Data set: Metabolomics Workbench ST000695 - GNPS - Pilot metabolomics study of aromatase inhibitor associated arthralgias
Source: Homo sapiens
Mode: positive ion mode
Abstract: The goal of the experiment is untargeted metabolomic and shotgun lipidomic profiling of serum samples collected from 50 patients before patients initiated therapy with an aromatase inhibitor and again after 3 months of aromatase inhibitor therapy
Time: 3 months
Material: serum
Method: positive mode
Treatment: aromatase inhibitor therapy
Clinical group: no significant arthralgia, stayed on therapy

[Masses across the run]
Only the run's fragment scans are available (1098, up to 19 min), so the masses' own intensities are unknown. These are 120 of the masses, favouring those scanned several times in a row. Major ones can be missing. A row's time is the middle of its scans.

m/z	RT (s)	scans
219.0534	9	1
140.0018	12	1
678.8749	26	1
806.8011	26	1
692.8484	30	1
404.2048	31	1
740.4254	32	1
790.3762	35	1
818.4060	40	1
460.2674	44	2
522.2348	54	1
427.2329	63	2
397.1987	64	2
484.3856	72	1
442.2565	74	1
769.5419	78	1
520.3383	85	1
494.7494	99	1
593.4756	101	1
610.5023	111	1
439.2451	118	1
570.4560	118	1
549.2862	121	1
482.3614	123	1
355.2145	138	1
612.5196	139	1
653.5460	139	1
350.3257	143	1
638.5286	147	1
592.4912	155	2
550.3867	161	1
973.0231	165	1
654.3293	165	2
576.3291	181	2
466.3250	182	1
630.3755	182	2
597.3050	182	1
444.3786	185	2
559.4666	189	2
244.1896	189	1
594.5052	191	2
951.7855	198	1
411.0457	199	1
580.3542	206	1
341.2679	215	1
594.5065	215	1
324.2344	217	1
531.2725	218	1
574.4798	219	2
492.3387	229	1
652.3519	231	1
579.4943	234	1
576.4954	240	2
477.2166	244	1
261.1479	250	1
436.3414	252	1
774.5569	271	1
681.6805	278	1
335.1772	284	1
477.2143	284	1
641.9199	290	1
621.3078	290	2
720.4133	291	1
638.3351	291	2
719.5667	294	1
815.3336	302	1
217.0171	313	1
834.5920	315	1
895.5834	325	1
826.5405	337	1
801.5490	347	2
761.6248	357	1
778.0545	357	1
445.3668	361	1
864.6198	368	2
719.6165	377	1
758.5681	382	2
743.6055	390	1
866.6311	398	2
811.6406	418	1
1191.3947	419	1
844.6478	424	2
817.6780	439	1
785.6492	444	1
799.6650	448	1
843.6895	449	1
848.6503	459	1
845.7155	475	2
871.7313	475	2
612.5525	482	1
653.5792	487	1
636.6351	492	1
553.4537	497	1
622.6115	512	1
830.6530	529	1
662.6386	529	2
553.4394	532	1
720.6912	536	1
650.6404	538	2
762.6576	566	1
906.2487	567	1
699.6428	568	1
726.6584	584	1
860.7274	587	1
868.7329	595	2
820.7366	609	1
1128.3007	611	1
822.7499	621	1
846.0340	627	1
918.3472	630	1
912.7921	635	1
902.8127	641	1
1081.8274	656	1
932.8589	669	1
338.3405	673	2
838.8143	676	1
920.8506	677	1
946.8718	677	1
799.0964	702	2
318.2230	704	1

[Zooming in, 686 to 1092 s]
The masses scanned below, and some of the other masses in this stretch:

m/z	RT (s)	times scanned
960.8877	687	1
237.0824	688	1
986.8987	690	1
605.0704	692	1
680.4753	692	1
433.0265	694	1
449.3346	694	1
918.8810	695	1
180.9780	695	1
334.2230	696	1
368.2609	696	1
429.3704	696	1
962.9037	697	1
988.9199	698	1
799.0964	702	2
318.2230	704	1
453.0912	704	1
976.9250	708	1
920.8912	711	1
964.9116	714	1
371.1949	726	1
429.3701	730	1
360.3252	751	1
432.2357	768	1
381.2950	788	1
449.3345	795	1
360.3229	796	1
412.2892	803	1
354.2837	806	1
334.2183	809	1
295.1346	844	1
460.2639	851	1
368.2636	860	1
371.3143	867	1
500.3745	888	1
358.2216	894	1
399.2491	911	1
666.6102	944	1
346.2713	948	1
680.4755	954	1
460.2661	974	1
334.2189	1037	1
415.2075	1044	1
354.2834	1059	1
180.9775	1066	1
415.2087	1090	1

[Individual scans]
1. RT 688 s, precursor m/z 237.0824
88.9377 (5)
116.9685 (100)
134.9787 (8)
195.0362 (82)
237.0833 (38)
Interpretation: Reads as inorganic or metal-containing ion.

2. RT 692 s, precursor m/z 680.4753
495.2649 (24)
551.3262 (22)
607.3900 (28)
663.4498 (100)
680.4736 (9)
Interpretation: Candidate ion formulas, none certain: C44H62N3O3+ 0.24. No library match.

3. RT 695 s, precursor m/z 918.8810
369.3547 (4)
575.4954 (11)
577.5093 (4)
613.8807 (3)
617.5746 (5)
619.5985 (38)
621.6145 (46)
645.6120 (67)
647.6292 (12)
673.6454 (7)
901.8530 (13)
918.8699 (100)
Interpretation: Formula: undetermined. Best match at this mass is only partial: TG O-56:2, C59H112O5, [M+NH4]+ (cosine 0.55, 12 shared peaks).

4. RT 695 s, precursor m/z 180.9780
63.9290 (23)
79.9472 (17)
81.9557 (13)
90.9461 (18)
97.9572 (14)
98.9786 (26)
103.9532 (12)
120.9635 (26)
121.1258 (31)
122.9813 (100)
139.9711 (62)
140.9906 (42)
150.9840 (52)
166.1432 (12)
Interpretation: Reads as inorganic or metal-containing ion.

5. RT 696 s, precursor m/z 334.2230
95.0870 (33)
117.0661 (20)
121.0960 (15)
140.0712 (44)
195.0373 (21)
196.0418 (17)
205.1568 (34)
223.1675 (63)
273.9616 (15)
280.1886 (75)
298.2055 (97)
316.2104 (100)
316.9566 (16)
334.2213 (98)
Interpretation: Precursor loses 2 H2O to 298.2055. Low-mass fragments fit 117.0661 C4H9N2O2+. Formula: undetermined. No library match.

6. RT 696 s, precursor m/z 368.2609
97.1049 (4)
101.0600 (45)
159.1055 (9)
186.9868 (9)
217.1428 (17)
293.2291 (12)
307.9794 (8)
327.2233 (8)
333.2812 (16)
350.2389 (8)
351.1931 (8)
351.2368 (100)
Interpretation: Tentative composition C17H38NO7+. The call may need more than this one scan.
Peak assignments:
- m/z 351.2368 C17H35O7+ loss of NH3
- m/z 101.0600 C5H9O2+

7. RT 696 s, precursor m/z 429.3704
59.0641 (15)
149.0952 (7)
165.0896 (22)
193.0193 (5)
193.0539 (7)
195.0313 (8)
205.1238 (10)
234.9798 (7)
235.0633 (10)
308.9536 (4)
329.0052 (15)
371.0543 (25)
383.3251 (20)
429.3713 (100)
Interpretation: Composition C29H49O2+; not identified further. This scan alone may not settle the call.

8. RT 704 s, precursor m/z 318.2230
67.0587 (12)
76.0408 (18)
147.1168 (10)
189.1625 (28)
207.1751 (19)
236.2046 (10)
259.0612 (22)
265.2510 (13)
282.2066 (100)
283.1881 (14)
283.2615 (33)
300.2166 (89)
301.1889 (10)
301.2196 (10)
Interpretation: Precursor loses H2O + NH3 to 283.1881. Low-mass fragments fit 147.1168 C11H15+. Formula: undetermined. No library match.

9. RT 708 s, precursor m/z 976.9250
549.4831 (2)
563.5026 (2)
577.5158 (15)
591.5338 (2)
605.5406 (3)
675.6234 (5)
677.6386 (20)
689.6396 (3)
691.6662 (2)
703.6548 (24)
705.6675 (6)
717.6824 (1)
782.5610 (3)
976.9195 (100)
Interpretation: Precursor ion composition C62H122NO6+; no structure assigned.
Peak assignments:
- m/z 976.9195 precursor
- m/z 605.5406 C38H71NO4+•
- m/z 591.5338 C38H71O4+
- m/z 563.5026 C36H67O4+

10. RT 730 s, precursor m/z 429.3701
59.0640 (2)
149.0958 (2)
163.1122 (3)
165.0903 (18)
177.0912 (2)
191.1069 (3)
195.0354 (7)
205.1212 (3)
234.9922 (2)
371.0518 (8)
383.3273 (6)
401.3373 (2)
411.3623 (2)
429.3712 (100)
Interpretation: Ion C29H49O2+, likely [M+H]+ of C29H48O2; structure open.
Ranked candidates for C29H48O2 [M+H]+:
- Cc1c(C)c2c(c(C)c1O)CCC(C)(C=CCC(C)CCCC(C)CCCC(C)C)O2: 25%
- C=C(C)C(CCC(C)CCCC(C)C)CCC1(C)CCc2c(C)c(O)c(C)c(C)c2O1: 3%
- none of these: 72%
Peak assignments:
- m/z 429.3712 precursor
- m/z 411.3623 C29H47O+ loss of H2O
- m/z 191.1069 C12H15O2+
- m/z 177.0912 C11H13O2+
- m/z 165.0903 C10H13O2+
- m/z 163.1122 C11H15O+
- m/z 149.0958 C10H13O+

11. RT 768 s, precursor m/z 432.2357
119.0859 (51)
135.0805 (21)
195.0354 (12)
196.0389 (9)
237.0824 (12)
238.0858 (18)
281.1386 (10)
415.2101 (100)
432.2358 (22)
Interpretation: Tentative composition C24H34NO6+. The call may need more than this one scan.
Peak assignments:
- m/z 432.2358 precursor
- m/z 415.2101 C24H31O6+ loss of NH3
- m/z 281.1386 C15H21O5+ loss of C9H13NO
- m/z 135.0805 C9H11O+
- m/z 119.0859 C9H11+

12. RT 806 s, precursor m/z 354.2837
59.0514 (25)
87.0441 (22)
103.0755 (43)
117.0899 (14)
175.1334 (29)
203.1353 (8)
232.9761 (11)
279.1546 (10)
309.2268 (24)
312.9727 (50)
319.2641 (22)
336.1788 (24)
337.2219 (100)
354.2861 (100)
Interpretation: Precursor loses C2H7N to 309.2268. Low-mass fragments fit 87.0441 C4H7O2+. Formula: undetermined. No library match.

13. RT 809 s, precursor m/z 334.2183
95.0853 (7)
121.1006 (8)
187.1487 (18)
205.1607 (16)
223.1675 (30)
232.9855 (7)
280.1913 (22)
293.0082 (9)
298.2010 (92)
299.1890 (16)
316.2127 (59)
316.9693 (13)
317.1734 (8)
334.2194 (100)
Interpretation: Precursor loses 2 H2O to 298.2010. Low-mass fragments fit 121.1006 C9H13+, 95.0853 C7H11+. Formula: undetermined. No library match.

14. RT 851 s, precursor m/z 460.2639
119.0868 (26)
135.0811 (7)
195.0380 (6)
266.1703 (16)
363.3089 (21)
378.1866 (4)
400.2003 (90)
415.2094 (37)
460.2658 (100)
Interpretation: Precursor loses C2H7N to 415.2094. Low-mass fragments fit 135.0811 C9H11O+. Formula: undetermined. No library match.

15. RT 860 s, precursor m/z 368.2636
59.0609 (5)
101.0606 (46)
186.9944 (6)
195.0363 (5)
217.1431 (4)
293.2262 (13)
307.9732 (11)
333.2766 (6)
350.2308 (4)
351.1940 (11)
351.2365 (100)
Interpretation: Low-mass fragments fit 101.0606 C5H9O2+, 59.0609 C2H7N2+. Candidate ion formulas, none certain: C17H38NO7+ 0.33. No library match.

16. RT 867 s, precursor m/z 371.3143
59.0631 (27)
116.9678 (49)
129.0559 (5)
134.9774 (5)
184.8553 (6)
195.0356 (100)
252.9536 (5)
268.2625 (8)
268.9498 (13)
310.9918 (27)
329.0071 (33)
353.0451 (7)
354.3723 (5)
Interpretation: Tentative composition C22H43O4+. The call may need more than this one scan. Some main peaks are unassigned, so the spectrum may be mixed.

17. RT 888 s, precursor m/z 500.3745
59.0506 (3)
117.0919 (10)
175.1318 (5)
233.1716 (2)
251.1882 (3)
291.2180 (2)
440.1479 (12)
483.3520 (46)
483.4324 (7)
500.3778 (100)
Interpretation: Precursor loses NH3 to 483.3520. Low-mass fragments fit 117.0919 C6H13O2+. Formula: undetermined. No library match.

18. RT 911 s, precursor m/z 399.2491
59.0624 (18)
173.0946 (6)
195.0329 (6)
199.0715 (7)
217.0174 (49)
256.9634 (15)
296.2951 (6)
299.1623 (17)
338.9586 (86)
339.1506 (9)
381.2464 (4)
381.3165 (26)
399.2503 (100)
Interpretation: Tentative composition C18H40O7P+.

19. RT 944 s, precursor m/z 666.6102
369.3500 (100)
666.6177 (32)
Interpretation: Ion C45H80NO2+, likely [M+NH4]+ of C45H76O2; structure open. Class: Steroids and steroid derivatives.
Peak assignments:
- m/z 666.6177 precursor
- m/z 369.3500 C27H45+

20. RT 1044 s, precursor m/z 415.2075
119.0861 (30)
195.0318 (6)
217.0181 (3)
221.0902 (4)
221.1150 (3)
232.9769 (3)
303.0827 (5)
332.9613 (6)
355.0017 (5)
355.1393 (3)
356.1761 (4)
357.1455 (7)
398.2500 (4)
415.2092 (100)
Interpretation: Tentative composition C22H32NaO6+.

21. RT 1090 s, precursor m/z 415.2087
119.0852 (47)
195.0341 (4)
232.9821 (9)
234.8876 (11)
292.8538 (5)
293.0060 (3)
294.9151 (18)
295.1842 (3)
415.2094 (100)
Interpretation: Tentative composition C24H31O6+.
Ranked candidates:
- Schizandrin, COc1cc2c(c(OC)c1OC)-c1c(cc(OC)c(OC)c1OC)CC(C)(O)C(C)C2 as [M+H-H2O]+: 48%
- Dimethyldibenzylidene sorbitol, Cc1ccc(C2OC3COC(c4ccc(C)c(C)c4)OC3C(C(O)CO)O2)cc1C as [M+H]+: 4%
- none of these: 48%
Peak assignments:
- m/z 415.2094 precursor
- m/z 119.0852 C9H11+

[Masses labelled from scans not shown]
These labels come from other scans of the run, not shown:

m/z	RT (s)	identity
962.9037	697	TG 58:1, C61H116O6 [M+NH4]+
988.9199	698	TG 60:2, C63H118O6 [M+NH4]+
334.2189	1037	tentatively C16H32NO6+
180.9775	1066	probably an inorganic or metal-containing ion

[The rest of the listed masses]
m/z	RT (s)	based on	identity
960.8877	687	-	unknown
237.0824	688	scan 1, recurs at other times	probably an inorganic or metal-containing ion (perhaps background, or a peak's tail)
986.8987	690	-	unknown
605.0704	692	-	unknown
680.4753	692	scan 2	unknown
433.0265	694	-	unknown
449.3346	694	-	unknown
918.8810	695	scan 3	unknown
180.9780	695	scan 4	probably an inorganic or metal-containing ion
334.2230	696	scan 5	unknown
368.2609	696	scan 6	tentatively C17H38NO7+
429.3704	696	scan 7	probably C29H49O2+
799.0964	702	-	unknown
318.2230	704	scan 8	unknown
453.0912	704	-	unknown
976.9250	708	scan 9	C62H122NO6+
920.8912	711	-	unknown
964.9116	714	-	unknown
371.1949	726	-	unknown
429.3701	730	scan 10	probably C29H48O2 [M+H]+
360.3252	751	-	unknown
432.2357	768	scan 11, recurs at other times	tentatively C24H34NO6+ (perhaps background, or a peak's tail)
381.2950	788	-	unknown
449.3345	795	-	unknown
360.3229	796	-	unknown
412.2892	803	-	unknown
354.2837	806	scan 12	unknown
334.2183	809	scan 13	unknown
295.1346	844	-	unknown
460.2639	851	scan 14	unknown
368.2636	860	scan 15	unknown
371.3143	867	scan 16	tentatively C22H43O4+ (the spectrum may be mixed)
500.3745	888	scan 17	unknown
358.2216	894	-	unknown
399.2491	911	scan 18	tentatively C18H40O7P+
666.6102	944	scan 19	probably C45H76O2 [M+NH4]+
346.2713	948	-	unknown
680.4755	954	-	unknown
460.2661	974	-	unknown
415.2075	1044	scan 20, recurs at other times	tentatively C22H32NaO6+ (perhaps background, or a peak's tail)
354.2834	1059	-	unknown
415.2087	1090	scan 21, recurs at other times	tentatively C24H31O6+ (perhaps background, or a peak's tail)